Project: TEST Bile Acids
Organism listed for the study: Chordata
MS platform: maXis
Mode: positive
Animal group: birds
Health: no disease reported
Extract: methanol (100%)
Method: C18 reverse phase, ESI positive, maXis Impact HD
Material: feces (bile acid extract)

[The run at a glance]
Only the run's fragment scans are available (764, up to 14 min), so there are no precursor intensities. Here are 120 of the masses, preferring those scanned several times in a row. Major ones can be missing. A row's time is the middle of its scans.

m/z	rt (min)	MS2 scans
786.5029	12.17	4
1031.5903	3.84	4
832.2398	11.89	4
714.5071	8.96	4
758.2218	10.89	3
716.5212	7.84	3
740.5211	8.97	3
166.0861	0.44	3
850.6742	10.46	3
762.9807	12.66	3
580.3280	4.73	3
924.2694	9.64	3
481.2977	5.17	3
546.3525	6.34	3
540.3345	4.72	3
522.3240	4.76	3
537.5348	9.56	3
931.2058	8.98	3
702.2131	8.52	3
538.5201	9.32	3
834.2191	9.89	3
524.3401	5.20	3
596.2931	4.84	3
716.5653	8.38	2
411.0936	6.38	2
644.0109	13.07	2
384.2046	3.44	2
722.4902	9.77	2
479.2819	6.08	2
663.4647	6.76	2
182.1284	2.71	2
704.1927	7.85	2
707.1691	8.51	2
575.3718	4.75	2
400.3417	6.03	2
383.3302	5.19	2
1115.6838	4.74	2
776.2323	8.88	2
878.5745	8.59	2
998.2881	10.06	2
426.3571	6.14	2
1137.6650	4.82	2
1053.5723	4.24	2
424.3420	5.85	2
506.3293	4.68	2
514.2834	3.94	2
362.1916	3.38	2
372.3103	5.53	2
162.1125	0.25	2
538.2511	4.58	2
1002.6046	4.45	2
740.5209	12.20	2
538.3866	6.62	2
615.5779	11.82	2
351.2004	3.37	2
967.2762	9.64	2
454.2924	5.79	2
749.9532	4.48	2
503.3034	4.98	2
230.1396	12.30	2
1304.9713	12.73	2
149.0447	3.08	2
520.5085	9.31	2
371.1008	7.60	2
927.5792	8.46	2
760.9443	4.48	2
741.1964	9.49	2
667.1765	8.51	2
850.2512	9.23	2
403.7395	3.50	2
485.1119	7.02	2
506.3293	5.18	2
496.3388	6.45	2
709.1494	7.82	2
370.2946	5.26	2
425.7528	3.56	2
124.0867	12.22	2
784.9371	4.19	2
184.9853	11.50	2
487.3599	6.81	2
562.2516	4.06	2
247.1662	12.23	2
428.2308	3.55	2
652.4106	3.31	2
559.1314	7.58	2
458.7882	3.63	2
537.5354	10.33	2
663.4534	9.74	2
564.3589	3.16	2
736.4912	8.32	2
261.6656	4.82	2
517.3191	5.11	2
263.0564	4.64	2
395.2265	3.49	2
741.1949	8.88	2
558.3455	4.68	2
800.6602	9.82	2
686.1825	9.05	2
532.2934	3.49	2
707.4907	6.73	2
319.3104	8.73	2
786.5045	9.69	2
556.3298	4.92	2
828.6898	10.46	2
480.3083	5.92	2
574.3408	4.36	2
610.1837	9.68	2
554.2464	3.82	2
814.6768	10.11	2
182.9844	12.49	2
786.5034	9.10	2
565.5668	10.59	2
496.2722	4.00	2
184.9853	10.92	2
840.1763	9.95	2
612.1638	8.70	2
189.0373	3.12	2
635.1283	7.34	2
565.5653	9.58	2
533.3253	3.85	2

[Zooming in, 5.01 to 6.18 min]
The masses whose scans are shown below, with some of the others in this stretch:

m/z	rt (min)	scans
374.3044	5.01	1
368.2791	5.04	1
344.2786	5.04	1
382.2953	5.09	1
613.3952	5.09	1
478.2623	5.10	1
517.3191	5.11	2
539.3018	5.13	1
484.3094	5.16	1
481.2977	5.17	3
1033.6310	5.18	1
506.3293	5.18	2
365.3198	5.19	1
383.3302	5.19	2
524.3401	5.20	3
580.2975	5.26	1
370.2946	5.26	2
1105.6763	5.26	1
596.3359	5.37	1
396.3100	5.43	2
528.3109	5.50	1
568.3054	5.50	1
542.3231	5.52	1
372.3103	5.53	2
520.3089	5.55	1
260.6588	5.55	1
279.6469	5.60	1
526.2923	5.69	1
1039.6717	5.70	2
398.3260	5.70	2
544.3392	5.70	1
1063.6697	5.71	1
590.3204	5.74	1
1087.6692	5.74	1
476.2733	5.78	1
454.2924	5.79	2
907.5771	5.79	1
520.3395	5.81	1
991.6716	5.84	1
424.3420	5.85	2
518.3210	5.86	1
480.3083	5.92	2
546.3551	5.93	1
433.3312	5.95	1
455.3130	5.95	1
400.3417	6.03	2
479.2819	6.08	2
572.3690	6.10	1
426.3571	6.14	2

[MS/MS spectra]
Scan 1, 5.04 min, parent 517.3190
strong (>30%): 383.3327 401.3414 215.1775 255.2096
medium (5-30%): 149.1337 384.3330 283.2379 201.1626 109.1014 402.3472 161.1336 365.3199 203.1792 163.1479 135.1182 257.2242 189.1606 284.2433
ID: The ion is C27H49O7S+. A better scan would help confirm this.

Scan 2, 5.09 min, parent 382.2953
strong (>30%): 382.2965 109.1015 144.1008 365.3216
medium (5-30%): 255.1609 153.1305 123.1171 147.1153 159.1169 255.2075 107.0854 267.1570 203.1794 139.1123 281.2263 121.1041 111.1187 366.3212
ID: Low-mass fragments fit 159.1169 C12H15+, 123.1171 C9H15+, 107.0854 C8H11+.

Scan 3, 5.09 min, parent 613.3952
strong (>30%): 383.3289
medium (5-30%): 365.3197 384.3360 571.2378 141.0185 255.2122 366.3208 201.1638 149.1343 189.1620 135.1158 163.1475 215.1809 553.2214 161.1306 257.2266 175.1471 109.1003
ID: The ion is C33H57O10+. A better scan would help confirm this.

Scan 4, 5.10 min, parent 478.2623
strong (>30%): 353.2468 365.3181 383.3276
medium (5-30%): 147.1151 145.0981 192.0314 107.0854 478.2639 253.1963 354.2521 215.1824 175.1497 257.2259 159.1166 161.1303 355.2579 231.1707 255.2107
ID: Low-mass fragments fit 159.1166 C12H15+, 107.0854 C8H11+.

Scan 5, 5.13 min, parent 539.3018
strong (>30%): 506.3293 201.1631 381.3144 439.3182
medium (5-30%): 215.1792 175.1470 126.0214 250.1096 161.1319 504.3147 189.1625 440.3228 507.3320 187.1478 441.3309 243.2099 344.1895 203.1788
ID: The ion is C27H48NaO7S+. A better scan would help confirm this.

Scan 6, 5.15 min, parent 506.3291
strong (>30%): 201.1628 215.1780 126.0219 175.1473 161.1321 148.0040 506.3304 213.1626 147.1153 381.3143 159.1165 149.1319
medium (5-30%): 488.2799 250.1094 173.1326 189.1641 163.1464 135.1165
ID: [M+H-2H2O]+ of C29H51NO6S; a weak lead is 3alpha,7alpha-dihydroxy-5beta-cholestan-26-oyl taurine, CC(CCCC(C)C1CCC2C3C(O)CC4CC(O)CCC4(C)C3CCC12C)C(=O)NCCS(=O)(=O)O or something close to it.
Peak assignments:
126.0219 C2H8NO3S+
135.1165 C10H15+
149.1319 C11H17+
159.1165 C12H15+
161.1321 C12H17+
173.1326 C13H17+
175.1473 C13H19+
189.1641 C14H21+
201.1628 C15H21+
213.1626 C16H21+
250.1094 C10H20NO4S+
381.3143 C27H41O+
506.3304 precursor
Chance of each structure for C29H51NO6S [M+H-2H2O]+:
3alpha,7alpha-dihydroxy-5beta-cholestan-26-oyl taurine, CC(CCCC(C)C1CCC2C3C(O)CC4CC(O)CCC4(C)C3CCC12C)C(=O)NCCS(=O)(=O)O 0.47
other 0.53

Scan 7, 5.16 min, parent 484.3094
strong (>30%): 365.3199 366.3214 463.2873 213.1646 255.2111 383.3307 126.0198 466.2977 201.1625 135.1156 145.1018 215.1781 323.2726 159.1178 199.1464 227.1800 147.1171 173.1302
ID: Ion formula probably C26H46NO5S+.

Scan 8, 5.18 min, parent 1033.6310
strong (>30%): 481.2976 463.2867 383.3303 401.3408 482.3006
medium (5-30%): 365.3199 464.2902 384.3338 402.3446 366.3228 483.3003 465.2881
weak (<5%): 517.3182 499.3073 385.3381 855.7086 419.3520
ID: Ion formula probably C54H97O14S2+. Likely class: Steroids and steroid derivatives.
Peak assignments:
365.3199 C27H41+
383.3303 C27H43O+
401.3408 C27H45O2+
463.2867 C27H43O4S+
465.2881 C23H45O7S+
481.2976 C27H45O5S+

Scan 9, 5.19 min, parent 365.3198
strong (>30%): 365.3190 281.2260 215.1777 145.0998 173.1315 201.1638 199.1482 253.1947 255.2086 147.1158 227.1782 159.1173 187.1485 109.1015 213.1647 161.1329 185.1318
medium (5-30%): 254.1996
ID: Ion formula probably C27H41+. Possibly formed in the source.
Peak assignments:
109.1015 C8H13+
147.1158 C11H15+
159.1173 C12H15+
161.1329 C12H17+
173.1315 C13H17+
185.1318 C14H17+
187.1485 C14H19+
199.1482 C15H19+
201.1638 C15H21+
227.1782 C17H23+
253.1947 C19H25+
281.2260 C21H29+
365.3190 precursor

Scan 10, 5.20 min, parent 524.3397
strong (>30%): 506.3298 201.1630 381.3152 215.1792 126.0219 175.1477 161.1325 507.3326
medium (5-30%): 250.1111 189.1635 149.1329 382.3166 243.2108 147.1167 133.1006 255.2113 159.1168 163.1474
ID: Elutes with scan 6, and together they fit one molecule, C29H51NO6S, as [M+H-2H2O]+ there and [M+H-H2O]+ here. [M+H-H2O]+ of C29H51NO6S; a weak lead is 3alpha,7alpha-dihydroxy-5beta-cholestan-26-oyl taurine, CC(CCCC(C)C1CCC2C3C(O)CC4CC(O)CCC4(C)C3CCC12C)C(=O)NCCS(=O)(=O)O or something close to it.
Peak assignments:
126.0219 C2H8NO3S+
133.1006 C10H13+
147.1167 C11H15+
149.1329 C11H17+
159.1168 C12H15+
161.1325 C12H17+
163.1474 C12H19+
175.1477 C13H19+
189.1635 C14H21+
201.1630 C15H21+
215.1792 C16H23+
243.2108 C18H27+
250.1111 C10H20NO4S+
381.3152 C27H41O+
506.3298 C29H48NO4S+
Chance of each structure for C29H51NO6S [M+H-H2O]+:
3alpha,7alpha-dihydroxy-5beta-cholestan-26-oyl taurine, CC(CCCC(C)C1CCC2C3C(O)CC4CC(O)CCC4(C)C3CCC12C)C(=O)NCCS(=O)(=O)O 0.41
other 0.59

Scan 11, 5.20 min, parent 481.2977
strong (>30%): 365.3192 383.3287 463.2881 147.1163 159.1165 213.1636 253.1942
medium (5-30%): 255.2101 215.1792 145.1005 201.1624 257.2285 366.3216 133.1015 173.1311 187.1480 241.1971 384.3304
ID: Ion C27H45O5S+, likely [M+H-2H2O]+ of C27H48O7S; structure open.
Peak assignments:
133.1015 C10H13+
145.1005 C11H13+
147.1163 C11H15+
159.1165 C12H15+
187.1480 C14H19+
213.1636 C16H21+
215.1792 C16H23+
253.1942 C19H25+
255.2101 C19H27+
257.2285 C16H33S+
463.2881 C27H43O4S+

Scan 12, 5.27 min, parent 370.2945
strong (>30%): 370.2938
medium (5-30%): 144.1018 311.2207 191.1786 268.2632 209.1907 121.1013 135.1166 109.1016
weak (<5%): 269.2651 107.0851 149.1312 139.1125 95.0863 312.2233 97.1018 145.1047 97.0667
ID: The ion is C21H40NO4+.
Peak assignments:
95.0863 C7H11+
97.1018 C7H13+
107.0851 C8H11+
109.1016 C8H13+
121.1013 C9H13+
135.1166 C10H15+
144.1018 C7H14NO2+
191.1786 C14H23+
268.2632 C17H34NO+
311.2207 C18H31O4+
370.2938 precursor

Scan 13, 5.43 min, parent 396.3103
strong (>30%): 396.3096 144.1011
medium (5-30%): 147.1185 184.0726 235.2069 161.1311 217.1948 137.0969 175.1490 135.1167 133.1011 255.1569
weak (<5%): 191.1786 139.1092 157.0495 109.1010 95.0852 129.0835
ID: Low-mass fragments fit 157.0495 C7H9O4+, 135.1167 C10H15+, 133.1011 C10H13+, 109.1010 C8H13+, 95.0852 C7H11+.

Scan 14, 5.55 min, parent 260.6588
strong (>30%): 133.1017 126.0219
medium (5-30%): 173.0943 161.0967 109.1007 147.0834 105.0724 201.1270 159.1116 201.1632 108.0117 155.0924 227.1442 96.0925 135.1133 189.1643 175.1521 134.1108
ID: Unassigned.

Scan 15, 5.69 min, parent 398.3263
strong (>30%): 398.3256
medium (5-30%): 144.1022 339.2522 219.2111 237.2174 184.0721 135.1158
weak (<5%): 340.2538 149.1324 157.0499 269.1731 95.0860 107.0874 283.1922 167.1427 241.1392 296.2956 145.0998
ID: The ion is C23H44NO4+. Likely class: Fatty Acyls.
Peak assignments:
95.0860 C7H11+
135.1158 C10H15+
144.1022 C7H14NO2+
149.1324 C11H17+
157.0499 C7H9O4+
167.1427 C11H19O+
219.2111 C16H27+
339.2522 C20H35O4+
398.3256 precursor

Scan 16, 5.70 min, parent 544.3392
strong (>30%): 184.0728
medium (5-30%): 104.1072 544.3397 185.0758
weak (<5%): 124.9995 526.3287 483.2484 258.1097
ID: lysophosphatidylcholine; LPC 20:4; C28H50NO7P; [M+H]+.
Peak assignments:
104.1072 C5H14NO+
124.9995 C2H6O4P+
184.0728 C5H15NO4P+
544.3397 precursor

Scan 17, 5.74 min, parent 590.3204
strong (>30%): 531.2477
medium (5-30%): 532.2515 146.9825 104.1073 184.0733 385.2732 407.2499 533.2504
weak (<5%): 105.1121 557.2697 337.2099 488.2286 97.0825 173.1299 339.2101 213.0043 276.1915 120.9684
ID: Tentatively the lipid LPC 22:6 (C30H50NO7P, [M+Na]+).
Peak assignments:
104.1073 C5H14NO+
146.9825 C2H5NaO4P+
385.2732 C25H37O3+
531.2477 C27H41NaO7P+

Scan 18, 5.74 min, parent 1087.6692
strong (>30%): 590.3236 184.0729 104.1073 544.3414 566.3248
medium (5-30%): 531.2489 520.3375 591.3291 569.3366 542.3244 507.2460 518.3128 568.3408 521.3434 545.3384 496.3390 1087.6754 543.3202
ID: Appears at about the same time as scan 16, and together they fit one molecule, C28H50NO7P, as [M+H]+ there and [2M+H]+ here. That would make the ion C56H101N2O14P2+.

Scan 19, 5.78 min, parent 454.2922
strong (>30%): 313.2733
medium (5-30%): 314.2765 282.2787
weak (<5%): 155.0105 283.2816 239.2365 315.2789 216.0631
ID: LPE 16:0, C21H44NO7P, [M+H]+; lysophosphatidylethanolamine by its class-specific fragments.
Peak assignments:
282.2787 C18H36NO+
313.2733 C19H37O3+

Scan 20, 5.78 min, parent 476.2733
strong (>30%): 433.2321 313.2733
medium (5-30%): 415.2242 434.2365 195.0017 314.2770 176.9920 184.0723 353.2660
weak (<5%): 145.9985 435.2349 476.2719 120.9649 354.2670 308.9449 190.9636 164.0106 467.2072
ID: Elutes with scan 19, and together they fit one molecule, C21H44NO7P, as [M+H]+ there and [M+Na]+ here. Tentatively the lipid LPE 16:0 (C21H44NO7P, [M+Na]+).
Peak assignments:
145.9985 C2H6NNaO3P+
176.9920 C3H7NaO5P+
195.0017 C3H9NaO6P+
313.2733 C19H37O3+
353.2660 C19H38NaO4+
433.2321 C19H39NaO7P+
476.2719 precursor

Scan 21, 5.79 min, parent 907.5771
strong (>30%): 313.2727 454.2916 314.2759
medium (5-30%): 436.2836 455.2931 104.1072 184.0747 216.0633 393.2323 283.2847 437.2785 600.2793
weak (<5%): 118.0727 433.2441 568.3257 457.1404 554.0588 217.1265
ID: Elutes with scan 19, and together they fit one molecule, C21H44NO7P, as [M+H]+ there and [2M+H]+ here. That would make the ion C42H89N2O14P2+.
Peak assignments:
104.1072 C5H14NO+
184.0747 C12H10NO+
216.0633 C5H15NO6P+
313.2727 C19H37O3+
433.2441 C20H38N2O6P+
436.2836 C28H38NO3+
437.2785 C27H37N2O3+
454.2916 C21H45NO7P+

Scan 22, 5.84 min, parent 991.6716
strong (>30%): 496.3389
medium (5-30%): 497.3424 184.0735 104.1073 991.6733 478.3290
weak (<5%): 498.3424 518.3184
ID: The ion is C48H101N2O14P2+. Likely class: Glycerophospholipids.
Peak assignments:
104.1073 C5H14NO+
184.0735 C5H15NO4P+
478.3290 C24H49NO6P+
496.3389 C24H51NO7P+
991.6733 precursor

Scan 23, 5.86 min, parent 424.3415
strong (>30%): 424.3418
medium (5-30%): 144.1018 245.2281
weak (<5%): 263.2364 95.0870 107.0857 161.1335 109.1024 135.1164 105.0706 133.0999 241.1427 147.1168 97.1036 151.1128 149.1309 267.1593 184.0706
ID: Ion formula probably C25H46NO4+. The call may need more than this one scan.
Peak assignments:
105.0706 C8H9+
107.0857 C8H11+
135.1164 C10H15+
147.1168 C11H15+
241.1427 C13H21O4+
263.2364 C18H31O+
267.1593 C15H23O4+
424.3418 precursor

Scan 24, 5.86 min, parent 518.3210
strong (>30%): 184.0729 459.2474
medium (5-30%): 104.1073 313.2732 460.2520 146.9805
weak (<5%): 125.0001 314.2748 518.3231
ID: The ion is C24H50NNaO7P+.
Peak assignments:
104.1073 C5H14NO+
146.9805 C2H5NaO4P+
313.2732 C19H37O3+
459.2474 C21H41NaO7P+
518.3231 precursor

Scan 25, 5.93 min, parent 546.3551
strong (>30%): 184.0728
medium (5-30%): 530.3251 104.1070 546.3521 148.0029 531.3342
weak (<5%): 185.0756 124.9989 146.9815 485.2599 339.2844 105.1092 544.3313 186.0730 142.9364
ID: Likely the lipid LPC 20:3 (C28H52NO7P, [M+H]+).
Peak assignments:
104.1070 C5H14NO+
124.9989 C2H6O4P+
184.0728 C5H15NO4P+
546.3521 precursor

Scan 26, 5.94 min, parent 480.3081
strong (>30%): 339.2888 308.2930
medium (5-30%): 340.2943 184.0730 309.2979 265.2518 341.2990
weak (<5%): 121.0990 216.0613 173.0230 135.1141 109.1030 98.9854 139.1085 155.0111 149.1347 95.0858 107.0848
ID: The ion is C23H47NO7P+.
Peak assignments:
184.0730 C5H15NO4P+
265.2518 C18H33O+
339.2888 C21H39O3+

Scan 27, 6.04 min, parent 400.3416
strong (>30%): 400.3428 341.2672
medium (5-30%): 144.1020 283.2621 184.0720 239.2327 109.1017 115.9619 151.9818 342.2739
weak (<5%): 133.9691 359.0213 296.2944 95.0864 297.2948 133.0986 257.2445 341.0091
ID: The ion is C23H46NO4+.
Peak assignments:
109.1017 C8H13+
144.1020 C7H14NO2+
283.2621 C18H35O2+
296.2944 C19H38NO+
341.2672 C20H37O4+
400.3428 precursor

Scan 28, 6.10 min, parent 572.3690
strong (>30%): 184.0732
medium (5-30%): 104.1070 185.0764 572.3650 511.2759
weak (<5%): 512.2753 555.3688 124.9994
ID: Level 3: LPC 22:4 | C30H54NO7P | [M+H]+. The chain is known only by its carbons and double bonds.
Peak assignments:
104.1070 C5H14NO+
184.0732 C5H15NO4P+
572.3650 precursor

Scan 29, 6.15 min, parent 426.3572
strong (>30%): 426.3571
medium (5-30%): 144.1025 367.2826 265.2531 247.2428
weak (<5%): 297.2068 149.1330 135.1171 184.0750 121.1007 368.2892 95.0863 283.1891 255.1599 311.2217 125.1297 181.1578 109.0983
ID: The ion is C25H48NO4+.
Peak assignments:
95.0863 C7H11+
121.1007 C9H13+
135.1171 C10H15+
144.1025 C7H14NO2+
149.1330 C11H17+
181.1578 C12H21O+
265.2531 C18H33O+
283.1891 C16H27O4+
311.2217 C18H31O4+
367.2826 C22H39O4+
426.3571 precursor

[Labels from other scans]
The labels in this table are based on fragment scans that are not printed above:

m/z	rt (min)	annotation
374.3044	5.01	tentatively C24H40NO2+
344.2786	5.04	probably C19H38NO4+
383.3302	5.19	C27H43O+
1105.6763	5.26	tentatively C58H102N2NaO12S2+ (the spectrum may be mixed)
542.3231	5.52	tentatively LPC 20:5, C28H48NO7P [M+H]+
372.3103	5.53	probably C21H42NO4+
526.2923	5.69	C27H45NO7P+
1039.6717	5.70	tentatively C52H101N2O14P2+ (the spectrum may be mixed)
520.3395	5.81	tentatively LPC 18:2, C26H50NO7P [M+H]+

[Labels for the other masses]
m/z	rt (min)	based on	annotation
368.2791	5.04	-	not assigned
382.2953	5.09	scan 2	not assigned
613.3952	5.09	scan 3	probably C33H57O10+
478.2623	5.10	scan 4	not assigned
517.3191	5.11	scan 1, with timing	probably [M+H]+ of the molecule that gives 481.2977 (C27H48O7S)
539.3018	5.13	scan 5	probably C27H48NaO7S+
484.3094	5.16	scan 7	tentatively C26H46NO5S+
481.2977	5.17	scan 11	probably C27H48O7S [M+H-2H2O]+
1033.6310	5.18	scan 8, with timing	probably [2M+H]+ of the molecule that gives 481.2977 (C27H48O7S)
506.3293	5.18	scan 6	tentatively 3alpha,7alpha-dihydroxy-5beta-cholestan-26-oyl taurine or an isomer, C29H51NO6S [M+H-2H2O]+
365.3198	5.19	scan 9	tentatively C27H41+
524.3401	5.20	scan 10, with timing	probably [M+H-H2O]+ of the molecule that gives 506.3293 (C29H51NO6S)
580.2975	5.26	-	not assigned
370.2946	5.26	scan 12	C21H40NO4+
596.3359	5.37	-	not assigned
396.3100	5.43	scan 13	not assigned
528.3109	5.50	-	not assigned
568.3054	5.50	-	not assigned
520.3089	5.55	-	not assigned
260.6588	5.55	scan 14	not assigned
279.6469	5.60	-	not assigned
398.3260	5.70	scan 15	C23H44NO4+
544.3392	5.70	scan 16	LPC 20:4, C28H50NO7P [M+H]+
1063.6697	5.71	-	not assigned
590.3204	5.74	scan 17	tentatively LPC 22:6, C30H50NO7P [M+Na]+
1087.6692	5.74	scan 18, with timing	probably [2M+H]+ of the molecule that gives 544.3392 (LPC 20:4)
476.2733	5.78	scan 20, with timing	probably [M+Na]+ of the molecule that gives 454.2924 (LPE 16:0)
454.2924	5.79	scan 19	LPE 16:0, C21H44NO7P [M+H]+
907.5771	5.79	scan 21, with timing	probably [2M+H]+ of the molecule that gives 454.2924 (LPE 16:0)
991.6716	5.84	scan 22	C48H101N2O14P2+
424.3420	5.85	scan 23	tentatively C25H46NO4+
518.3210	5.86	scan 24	C24H50NNaO7P+
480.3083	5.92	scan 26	C23H47NO7P+
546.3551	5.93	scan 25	likely LPC 20:3, C28H52NO7P [M+H]+
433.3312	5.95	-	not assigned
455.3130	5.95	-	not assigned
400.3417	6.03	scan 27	C23H46NO4+
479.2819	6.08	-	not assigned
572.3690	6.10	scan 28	LPC 22:4, C30H54NO7P [M+H]+
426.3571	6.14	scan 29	C25H48NO4+

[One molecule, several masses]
- At 5.17 min, 3 masses probably come from one molecule, C27H48O7S: 481.2977 [M+H-2H2O]+, 517.3191 [M+H]+ and 1033.6310 [2M+H]+.
- At 5.18 min, 2 masses probably come from one molecule, tentatively 3alpha,7alpha-dihydroxy-5beta-cholestan-26-oyl taurine or an isomer (C29H51NO6S): 506.3293 [M+H-2H2O]+ and 524.3401 [M+H-H2O]+.
- At 5.70 min, 2 masses probably come from one molecule, LPC 20:4 (C28H50NO7P): 544.3392 [M+H]+ and 1087.6692 [2M+H]+.
- At 5.79 min, 3 masses probably come from one molecule, LPE 16:0 (C21H44NO7P): 454.2924 [M+H]+, 476.2733 [M+Na]+ and 907.5771 [2M+H]+.